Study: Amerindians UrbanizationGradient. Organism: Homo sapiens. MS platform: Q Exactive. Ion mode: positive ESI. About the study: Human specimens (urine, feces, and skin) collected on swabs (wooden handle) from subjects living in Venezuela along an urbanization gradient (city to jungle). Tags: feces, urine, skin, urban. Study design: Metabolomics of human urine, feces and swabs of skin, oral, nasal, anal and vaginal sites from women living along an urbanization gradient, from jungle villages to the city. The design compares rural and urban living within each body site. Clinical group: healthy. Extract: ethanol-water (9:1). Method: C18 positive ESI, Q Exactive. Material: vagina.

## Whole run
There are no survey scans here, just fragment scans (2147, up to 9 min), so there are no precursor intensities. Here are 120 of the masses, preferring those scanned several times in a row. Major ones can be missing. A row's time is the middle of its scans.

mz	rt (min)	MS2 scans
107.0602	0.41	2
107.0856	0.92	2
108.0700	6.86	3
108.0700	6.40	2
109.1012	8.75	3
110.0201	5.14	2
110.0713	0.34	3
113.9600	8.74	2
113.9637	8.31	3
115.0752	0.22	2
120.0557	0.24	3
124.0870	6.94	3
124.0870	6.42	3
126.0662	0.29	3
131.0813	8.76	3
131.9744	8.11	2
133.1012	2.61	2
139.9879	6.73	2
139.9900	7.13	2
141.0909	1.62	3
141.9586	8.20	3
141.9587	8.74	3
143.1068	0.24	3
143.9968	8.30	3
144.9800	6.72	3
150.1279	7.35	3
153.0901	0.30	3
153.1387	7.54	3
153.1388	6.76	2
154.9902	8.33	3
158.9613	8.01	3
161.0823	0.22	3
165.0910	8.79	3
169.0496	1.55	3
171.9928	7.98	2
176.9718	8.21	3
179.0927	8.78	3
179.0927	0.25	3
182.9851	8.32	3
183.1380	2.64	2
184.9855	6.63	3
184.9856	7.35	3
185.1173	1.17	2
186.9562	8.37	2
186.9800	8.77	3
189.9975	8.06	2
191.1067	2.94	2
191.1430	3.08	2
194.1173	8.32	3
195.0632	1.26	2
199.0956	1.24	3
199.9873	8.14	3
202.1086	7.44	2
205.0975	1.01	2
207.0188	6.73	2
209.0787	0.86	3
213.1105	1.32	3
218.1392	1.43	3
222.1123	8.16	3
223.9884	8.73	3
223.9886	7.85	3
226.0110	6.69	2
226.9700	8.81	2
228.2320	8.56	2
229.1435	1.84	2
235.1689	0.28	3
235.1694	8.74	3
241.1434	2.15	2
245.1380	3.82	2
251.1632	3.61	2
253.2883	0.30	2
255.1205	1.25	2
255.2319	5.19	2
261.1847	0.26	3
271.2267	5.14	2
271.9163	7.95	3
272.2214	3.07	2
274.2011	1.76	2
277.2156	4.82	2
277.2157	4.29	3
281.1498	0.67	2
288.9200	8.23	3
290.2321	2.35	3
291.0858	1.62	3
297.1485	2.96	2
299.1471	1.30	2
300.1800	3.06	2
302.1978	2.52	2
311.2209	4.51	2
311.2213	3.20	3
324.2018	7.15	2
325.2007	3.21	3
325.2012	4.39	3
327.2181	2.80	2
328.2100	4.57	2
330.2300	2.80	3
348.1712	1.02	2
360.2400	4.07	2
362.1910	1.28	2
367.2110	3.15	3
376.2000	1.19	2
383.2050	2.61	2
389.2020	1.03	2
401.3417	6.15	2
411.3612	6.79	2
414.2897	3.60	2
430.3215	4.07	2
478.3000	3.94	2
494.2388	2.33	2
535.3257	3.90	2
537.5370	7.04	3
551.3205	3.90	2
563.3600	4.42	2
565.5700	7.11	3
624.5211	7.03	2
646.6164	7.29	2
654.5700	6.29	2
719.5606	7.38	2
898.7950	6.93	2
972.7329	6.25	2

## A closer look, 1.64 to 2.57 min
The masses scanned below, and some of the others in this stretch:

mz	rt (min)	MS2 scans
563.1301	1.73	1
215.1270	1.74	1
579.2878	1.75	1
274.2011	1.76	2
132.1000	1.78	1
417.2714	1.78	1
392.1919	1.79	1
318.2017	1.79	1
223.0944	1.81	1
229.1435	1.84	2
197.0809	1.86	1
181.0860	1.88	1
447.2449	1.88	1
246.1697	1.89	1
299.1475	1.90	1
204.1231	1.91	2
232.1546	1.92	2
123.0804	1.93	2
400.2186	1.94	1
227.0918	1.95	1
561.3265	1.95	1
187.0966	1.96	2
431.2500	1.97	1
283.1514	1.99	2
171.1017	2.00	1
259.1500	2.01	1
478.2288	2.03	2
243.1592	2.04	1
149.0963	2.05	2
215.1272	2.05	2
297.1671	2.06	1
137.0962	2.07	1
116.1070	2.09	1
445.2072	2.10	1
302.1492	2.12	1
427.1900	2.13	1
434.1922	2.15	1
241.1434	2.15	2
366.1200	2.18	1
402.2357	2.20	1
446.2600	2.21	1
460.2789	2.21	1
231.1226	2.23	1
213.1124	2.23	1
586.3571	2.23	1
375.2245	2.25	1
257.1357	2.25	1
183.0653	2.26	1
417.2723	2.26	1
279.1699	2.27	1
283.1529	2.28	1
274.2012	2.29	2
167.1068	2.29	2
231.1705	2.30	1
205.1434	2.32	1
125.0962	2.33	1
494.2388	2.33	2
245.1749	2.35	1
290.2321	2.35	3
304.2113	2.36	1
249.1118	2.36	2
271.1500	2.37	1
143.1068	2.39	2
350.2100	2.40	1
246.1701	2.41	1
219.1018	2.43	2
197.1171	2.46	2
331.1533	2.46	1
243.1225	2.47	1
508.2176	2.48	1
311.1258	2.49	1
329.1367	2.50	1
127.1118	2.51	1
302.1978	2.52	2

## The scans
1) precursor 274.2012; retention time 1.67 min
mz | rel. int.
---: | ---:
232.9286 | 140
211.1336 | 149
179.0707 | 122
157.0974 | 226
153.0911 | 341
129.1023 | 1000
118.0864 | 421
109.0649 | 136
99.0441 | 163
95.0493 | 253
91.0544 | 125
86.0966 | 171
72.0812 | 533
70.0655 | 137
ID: Tentative composition C14H28NO4+. A better scan would help confirm this. Estimated probability 0.74.

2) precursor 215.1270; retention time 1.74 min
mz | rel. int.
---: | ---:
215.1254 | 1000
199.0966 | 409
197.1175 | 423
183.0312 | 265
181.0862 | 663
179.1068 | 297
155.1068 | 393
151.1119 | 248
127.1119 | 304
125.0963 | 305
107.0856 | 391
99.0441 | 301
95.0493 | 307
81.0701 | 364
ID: Neutral losses: H2O to 197.1175, 2 H2O to 179.1068, C2H4O2 to 155.1068, CH2O2 + H2O to 151.1119. Low-mass fragments fit 107.0856 C8H11+, 81.0701 C6H9+. No formula scored well. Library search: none.

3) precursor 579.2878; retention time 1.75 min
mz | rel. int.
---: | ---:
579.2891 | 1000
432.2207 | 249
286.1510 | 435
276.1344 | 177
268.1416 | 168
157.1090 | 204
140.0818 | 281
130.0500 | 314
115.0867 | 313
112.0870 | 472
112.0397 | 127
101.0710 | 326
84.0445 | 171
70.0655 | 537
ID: Fragments: 140.0818 C6H10N3O+, 130.0500 C5H8NO3+, 115.0867 C5H11N2O+, 112.0870 C5H10N3+, 101.0710 C4H9N2O+, 70.0655 C4H8N+. Ion C25H39N8O8+, likely [M+H]+ of C25H38N8O8; structure open. Estimated probability 0.98. Class: Polypeptides.
Possible structures for C25H38N8O8 [M+H]+ (probability):
CC(=O)NC(CO)C(=O)NC(CCCNC(=N)N)C(=O)NC(CCC(N)=O)C(=O)NC(Cc1ccccc1)C(=O)O (in silico): 19%
none of these: 81%

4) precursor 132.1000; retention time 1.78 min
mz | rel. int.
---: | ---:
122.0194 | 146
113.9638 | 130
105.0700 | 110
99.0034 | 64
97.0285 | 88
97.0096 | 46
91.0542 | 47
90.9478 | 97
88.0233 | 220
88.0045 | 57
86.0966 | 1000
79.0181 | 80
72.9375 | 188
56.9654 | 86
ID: Ion C6H14NO2+, likely [M+H]+ of C6H13NO2; structure open. Estimated probability 0.82.
Possible structures for C6H13NO2 [M+H]+ (probability):
Leucine, CC(C)CC(N)C(=O)O: 15%
Isoleucine, CCC(C)C(N)C(=O)O: 6%
none of these: 79%

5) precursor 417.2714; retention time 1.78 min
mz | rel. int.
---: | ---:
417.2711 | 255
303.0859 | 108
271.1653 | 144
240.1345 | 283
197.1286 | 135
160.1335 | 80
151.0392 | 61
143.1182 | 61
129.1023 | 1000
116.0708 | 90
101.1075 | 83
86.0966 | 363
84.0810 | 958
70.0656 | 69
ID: Ion C19H37N4O6+, likely [M+H]+ of C19H36N4O6; structure open. Estimated probability 0.93. Class: Polypeptides.

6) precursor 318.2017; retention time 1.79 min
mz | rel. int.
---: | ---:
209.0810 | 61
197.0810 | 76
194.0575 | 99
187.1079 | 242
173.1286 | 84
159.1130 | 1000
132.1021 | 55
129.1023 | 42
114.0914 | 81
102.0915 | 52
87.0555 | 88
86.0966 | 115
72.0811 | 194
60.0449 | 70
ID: Assigned ions: 187.1079 C8H15N2O3+, 159.1130 C7H15N2O2+, 72.0811 C4H10N+. Ion C14H28N3O5+, likely [M+H]+ of C14H27N3O5; structure open. Estimated probability 0.95. Class: Carboxylic acids and derivatives.
Possible structures for C14H27N3O5 [M+H]+ (probability):
Ser-Val-Leu, CC(C)CC(NC(=O)C(NC(=O)C(N)CO)C(C)C)C(=O)O: 8%
Ser-Val-Ile, CCC(C)C(NC(=O)C(NC(=O)C(N)CO)C(C)C)C(=O)O: 5%
none of these: 87%

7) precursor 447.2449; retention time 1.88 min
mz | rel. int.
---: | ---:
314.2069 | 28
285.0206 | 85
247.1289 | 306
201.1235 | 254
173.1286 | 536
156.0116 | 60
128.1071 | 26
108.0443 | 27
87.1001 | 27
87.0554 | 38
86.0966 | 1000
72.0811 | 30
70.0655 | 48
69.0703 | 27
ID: Peaks explained: 247.1289 C10H19N2O5+, 173.1286 C8H17N2O2+, 86.0966 C5H12N+. Ion C19H35N4O8+, likely [M+H]+ of C19H34N4O8; structure open. Estimated probability 0.99.

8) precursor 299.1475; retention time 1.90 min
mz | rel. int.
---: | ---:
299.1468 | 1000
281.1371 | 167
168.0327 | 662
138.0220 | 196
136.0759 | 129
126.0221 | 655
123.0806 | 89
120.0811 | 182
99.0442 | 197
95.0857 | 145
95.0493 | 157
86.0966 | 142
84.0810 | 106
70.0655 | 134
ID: Neutral losses: H2O to 281.1371. Low-mass fragments fit 120.0811 C8H10N+, 95.0857 C7H11+, 86.0966 C5H12N+, 84.0810 C5H10N+, 70.0655 C4H8N+. No formula scored well. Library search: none.

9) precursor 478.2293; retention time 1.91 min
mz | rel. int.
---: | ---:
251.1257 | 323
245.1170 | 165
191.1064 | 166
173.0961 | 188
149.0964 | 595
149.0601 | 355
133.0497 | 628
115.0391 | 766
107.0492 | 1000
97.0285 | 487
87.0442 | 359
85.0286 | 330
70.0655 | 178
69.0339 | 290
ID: Tentatively CC(CCc1ccc(O)cc1)OC1OC(COC2OCC(O)(CO)C2O)C(O)C(O)C1O or a related isomer (C21H32O11, [M+NH4]+). Estimated probability 0.61. Class: Fatty Acyls.

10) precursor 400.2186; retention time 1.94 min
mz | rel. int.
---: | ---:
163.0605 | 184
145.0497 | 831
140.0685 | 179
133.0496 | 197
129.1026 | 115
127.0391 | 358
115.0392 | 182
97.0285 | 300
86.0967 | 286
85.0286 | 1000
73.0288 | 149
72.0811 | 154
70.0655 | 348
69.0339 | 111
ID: Fragment formulas: 145.0497 C6H9O4+, 85.0286 C4H5O2+. Composition C16H34NO10+; not identified further. Estimated probability 1.00. Class: Fatty Acyls.

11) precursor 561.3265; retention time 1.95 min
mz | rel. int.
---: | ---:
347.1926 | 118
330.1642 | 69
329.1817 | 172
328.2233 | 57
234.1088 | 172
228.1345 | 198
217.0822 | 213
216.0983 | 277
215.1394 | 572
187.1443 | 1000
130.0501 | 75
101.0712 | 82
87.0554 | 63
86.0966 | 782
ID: Peaks explained: 187.1443 C9H19N2O2+, 86.0966 C5H12N+. Ion C24H45N6O9+, likely [M+H]+ of C24H44N6O9; structure open. Estimated probability 1.00. Class: Carboxylic acids and derivatives.

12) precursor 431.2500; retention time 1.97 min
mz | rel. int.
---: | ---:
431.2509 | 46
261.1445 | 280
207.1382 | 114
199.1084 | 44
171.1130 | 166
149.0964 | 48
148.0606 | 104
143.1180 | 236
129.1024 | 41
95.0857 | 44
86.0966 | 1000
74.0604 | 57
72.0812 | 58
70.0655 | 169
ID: Ion C19H35N4O7+, likely [M+H]+ of C19H34N4O7; structure open. Estimated probability 0.96.
Possible structures for C19H34N4O7 [M+H]+ (probability):
CCC(C)C(NC(=O)CN)C(=O)NC(C(=O)NC(CCC(=O)O)C(=O)O)C(C)CC (in silico): 8%
CCC(C)C(NC(=O)CN)C(=O)NC(CC(C)C)C(=O)NC(CCC(=O)O)C(=O)O (in silico): 4%
CC(C)CC(N)C(=O)NCC(=O)NC(CC(C)C)C(=O)NC(CCC(=O)O)C(=O)O: 4%
none of these: 84%

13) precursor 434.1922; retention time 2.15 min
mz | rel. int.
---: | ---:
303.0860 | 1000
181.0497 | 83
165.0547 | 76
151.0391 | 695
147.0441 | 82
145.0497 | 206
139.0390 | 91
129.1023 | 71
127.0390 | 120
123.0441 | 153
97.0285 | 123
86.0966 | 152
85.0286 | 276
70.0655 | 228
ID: Low-mass fragments fit 86.0966 C5H12N+, 85.0286 C4H5O2+, 70.0655 C4H8N+. Candidate ion formulas, none certain: C21H28N3O7+ 0.41. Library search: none.

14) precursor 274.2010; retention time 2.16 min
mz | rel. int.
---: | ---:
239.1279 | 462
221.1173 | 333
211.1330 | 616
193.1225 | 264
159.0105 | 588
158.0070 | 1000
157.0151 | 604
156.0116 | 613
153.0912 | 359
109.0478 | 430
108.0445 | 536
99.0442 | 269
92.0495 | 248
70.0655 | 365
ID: Tentative composition C14H28NO4+. A better scan would help confirm this. Some main peaks are unassigned, so the spectrum may be mixed.

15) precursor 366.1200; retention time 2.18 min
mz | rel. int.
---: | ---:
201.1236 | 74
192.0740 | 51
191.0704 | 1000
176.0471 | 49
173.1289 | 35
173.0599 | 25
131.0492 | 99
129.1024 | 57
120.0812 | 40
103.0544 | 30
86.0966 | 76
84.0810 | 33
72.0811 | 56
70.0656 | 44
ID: Low-mass fragments fit 86.0966 C5H12N+, 72.0811 C4H10N+. No formula scored well. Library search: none.

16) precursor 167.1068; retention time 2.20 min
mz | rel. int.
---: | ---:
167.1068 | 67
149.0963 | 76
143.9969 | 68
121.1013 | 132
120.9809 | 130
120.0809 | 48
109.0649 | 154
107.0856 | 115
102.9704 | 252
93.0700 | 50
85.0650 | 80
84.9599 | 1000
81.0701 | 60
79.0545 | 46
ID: Neutral losses: C2H4O2 to 107.0856. Assigned product ions: 149.0963 C10H13O+, 109.0649 C7H9O+, 107.0856 C8H11+, 93.0700 C7H9+, 85.0650 C5H9O+, 81.0701 C6H9+. Ion C10H15O2+, likely [M+H]+ of C10H14O2; structure open. Some main peaks are unassigned, so the spectrum may be mixed.

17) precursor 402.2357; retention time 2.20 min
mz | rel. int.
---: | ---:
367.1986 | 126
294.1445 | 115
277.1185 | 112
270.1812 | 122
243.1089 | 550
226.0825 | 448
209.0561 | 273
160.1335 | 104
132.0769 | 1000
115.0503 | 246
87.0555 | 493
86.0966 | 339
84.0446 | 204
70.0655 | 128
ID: Ion C17H32N5O6+, likely [M+H]+ of C17H31N5O6; structure open. Estimated probability 0.97. Class: Polypeptides.

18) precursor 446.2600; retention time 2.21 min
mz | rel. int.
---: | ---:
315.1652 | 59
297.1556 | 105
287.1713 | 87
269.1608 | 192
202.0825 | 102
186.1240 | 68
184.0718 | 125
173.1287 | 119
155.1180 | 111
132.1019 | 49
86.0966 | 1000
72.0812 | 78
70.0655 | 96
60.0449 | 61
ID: Ion C19H36N5O7+, likely [M+H]+ of C19H35N5O7; structure open. Estimated probability 0.91. Class: Polypeptides.

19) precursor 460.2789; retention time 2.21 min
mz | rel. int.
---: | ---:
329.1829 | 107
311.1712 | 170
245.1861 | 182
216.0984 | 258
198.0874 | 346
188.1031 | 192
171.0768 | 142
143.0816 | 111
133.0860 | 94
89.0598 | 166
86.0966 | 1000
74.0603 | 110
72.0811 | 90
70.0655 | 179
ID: Assigned ions: 216.0984 C8H14N3O4+, 198.0874 C8H12N3O3+, 188.1031 C7H14N3O3+, 86.0966 C5H12N+. Ion C20H38N5O7+, likely [M+H]+ of C20H37N5O7; structure open. Estimated probability 0.98.

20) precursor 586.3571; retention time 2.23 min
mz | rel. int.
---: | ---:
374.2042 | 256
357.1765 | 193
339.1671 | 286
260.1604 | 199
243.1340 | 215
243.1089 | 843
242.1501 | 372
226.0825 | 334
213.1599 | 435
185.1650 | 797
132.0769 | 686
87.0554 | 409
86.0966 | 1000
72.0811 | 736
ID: Tentatively CC(C)CC(N)C(=O)NC(CC(C)C)C(=O)NC(C(=O)NC(CCC(N)=O)C(=O)NC(CC(N)=O)C(=O)O)C(C)C or a related isomer (C26H47N7O8, [M+H]+). Estimated probability 0.51. Class: Carboxylic acids and derivatives.

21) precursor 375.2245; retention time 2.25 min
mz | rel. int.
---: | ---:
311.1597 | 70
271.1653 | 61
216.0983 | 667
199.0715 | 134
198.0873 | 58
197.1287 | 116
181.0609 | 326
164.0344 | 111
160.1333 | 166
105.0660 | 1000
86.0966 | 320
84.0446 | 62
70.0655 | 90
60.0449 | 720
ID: Fragment formulas: 216.0983 C8H14N3O4+, 181.0609 C8H9N2O3+, 160.1333 C8H18NO2+, 105.0660 C3H9N2O2+, 86.0966 C5H12N+, 60.0449 C2H6NO+. Ion C16H31N4O6+, likely [M+H]+ of C16H30N4O6; structure open. Estimated probability 1.00.
Possible structures for C16H30N4O6 [M+H]+ (probability):
CCOC(=O)C(CC(C)C)NC(=O)C(CCC(N)=O)NC(=O)C(N)CO (in silico): 13%
none of these: 87%

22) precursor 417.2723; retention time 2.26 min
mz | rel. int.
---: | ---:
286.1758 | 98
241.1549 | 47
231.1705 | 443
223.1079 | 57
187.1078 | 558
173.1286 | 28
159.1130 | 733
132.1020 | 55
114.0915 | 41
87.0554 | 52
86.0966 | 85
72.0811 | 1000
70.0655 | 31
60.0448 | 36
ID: Ion C19H37N4O6+, likely [M+H]+ of C19H36N4O6; structure open. Estimated probability 0.99.

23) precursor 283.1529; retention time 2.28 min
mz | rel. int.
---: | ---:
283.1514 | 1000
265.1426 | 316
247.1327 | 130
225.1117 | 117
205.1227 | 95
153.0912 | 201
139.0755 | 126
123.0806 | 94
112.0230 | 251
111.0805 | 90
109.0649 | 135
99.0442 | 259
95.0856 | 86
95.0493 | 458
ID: Neutral losses: H2O to 265.1426, 2 H2O to 247.1327. Low-mass fragments fit 95.0856 C7H11+. Candidate ion formulas, none certain: C15H23O5+ 0.84. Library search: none. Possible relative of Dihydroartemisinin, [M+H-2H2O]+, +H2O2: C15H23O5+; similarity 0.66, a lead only.

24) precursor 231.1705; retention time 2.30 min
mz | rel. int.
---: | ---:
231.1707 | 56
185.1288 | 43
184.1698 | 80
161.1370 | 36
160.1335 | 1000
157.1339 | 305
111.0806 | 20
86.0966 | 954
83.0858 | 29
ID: Assigned ions: 185.1288 C9H17N2O2+, 160.1335 C8H18NO2+, 157.1339 C8H17N2O+, 86.0966 C5H12N+. Ion C11H23N2O3+, likely [M+H]+ of C11H22N2O3; structure open. Estimated probability 0.94. Class: Carboxylic acids and derivatives.
Possible structures for C11H22N2O3 [M+H]+ (probability):
CCOC(=O)C(CC(C)C)NC(=O)C(C)N: 17%
none of these: 83%

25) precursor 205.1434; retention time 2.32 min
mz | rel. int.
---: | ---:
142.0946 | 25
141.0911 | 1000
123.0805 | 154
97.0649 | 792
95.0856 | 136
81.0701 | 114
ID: Ion C10H21O4+, likely [M+H]+ of C10H20O4; structure open. Estimated probability 0.99.

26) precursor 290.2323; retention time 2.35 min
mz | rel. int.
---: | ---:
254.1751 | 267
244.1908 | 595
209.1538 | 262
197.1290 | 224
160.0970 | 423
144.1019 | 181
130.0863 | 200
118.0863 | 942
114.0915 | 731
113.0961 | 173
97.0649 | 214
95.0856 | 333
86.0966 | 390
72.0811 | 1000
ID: Neutral losses: C2H6O to 244.1908. Tentative composition C15H32NO4+. Estimated probability 0.76.

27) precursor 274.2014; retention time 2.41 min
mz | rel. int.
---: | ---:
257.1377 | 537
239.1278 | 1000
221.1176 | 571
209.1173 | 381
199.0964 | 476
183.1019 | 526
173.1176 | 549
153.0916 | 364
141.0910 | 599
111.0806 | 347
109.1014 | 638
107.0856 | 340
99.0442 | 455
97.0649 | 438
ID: Tentative composition C14H28NO4+. Estimated probability 0.70.

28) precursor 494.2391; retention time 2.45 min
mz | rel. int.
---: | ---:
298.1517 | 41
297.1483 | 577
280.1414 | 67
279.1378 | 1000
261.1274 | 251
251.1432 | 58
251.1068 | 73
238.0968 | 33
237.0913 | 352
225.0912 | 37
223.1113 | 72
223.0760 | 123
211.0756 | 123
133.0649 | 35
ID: Composition C25H36NO9+; not identified further. Estimated probability 1.00.

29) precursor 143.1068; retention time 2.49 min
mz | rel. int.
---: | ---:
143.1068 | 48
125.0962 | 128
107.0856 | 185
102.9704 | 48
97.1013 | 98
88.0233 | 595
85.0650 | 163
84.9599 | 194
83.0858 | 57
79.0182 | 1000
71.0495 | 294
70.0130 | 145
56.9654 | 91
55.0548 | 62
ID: Neutral losses: 2 H2O to 107.0856. Ion C8H15O2+, likely [M+H]+ of C8H14O2; structure open. Some main peaks are unassigned, so the spectrum may be mixed.

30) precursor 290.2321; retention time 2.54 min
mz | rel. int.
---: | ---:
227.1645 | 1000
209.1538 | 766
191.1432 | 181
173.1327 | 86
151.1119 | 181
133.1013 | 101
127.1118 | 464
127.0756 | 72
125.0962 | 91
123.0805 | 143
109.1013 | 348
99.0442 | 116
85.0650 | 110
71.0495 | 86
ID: Ion C15H32NO4+, likely [M+NH4]+ of C15H28O4; structure open. Estimated probability 0.85.

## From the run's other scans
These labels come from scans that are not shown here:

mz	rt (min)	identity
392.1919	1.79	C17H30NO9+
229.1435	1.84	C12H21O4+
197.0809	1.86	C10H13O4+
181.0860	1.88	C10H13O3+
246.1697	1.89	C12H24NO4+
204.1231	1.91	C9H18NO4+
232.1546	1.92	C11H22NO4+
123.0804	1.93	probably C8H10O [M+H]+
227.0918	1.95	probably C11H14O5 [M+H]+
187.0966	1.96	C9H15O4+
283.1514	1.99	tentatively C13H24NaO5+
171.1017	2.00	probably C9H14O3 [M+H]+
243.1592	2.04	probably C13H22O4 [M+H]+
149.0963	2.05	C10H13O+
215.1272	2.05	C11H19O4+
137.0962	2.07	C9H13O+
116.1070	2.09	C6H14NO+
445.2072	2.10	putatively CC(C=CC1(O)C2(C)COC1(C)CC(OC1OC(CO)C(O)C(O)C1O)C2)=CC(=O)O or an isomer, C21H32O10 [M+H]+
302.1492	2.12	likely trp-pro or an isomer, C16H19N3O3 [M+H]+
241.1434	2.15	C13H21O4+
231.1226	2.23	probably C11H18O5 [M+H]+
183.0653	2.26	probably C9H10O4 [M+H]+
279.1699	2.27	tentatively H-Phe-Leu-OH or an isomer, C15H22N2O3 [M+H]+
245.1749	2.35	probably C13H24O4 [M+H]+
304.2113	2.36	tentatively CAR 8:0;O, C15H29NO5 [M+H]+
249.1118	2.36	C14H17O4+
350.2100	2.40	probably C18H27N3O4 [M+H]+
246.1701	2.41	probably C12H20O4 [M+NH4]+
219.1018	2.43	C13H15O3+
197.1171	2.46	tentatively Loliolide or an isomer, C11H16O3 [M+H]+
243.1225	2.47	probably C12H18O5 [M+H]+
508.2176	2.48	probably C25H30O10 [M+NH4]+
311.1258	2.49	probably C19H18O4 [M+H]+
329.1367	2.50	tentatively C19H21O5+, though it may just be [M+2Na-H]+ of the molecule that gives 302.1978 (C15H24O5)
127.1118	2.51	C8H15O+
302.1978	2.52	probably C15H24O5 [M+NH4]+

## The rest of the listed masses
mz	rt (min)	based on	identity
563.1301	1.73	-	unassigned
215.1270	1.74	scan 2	unassigned
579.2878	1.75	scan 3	probably C25H38N8O8 [M+H]+
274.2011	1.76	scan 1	tentatively C14H28NO4+
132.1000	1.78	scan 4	probably C6H13NO2 [M+H]+
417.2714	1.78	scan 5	probably C19H36N4O6 [M+H]+
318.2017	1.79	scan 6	probably C14H27N3O5 [M+H]+
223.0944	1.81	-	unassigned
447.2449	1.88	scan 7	probably C19H34N4O8 [M+H]+
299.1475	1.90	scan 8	unassigned
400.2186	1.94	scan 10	C16H34NO10+
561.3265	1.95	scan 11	probably C24H44N6O9 [M+H]+
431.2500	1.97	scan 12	probably C19H34N4O7 [M+H]+
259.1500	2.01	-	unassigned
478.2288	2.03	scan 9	tentatively CC(CCc1ccc(O)cc1)OC1OC(COC2OCC(O)(CO)C2O)C(O)C(O)C1O or an isomer, C21H32O11 [M+NH4]+
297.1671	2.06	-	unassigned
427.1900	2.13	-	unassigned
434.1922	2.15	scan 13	unassigned
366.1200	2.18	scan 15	unassigned
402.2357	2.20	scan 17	probably C17H31N5O6 [M+H]+
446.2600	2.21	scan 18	probably C19H35N5O7 [M+H]+
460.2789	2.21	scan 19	probably C20H37N5O7 [M+H]+
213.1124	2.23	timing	probably [M+H-H2O]+ of the molecule that gives 231.1226 (C11H18O5)
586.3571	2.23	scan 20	tentatively CC(C)CC(N)C(=O)NC(CC(C)C)C(=O)NC(C(=O)NC(CCC(N)=O)C(=O)NC(CC(N)=O)C(=O)O)C(C)C or an isomer, C26H47N7O8 [M+H]+
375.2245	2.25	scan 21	probably C16H30N4O6 [M+H]+
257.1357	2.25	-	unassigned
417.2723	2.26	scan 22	probably C19H36N4O6 [M+H]+
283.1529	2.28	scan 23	unassigned
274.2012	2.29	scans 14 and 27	tentatively C14H28NO4+ (the spectrum may be mixed)
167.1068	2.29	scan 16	probably C10H14O2 [M+H]+ (the spectrum may be mixed)
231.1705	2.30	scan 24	probably C11H22N2O3 [M+H]+
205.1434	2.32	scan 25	probably C10H20O4 [M+H]+
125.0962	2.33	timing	probably [M+H-H2O]+ of the molecule that gives 143.1068 (C8H14O2)
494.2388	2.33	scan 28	C25H36NO9+
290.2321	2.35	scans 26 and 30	probably C15H28O4 [M+NH4]+
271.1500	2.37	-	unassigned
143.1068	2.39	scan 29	probably C8H14O2 [M+H]+ (the spectrum may be mixed)
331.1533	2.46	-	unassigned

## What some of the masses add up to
- At 2.23 min, 2 masses probably come from one molecule, C11H18O5: 231.1226 [M+H]+ and 213.1124 [M+H-H2O]+.
- At 2.39 min, 2 masses probably come from one molecule, C8H14O2: 143.1068 [M+H]+ and 125.0962 [M+H-H2O]+.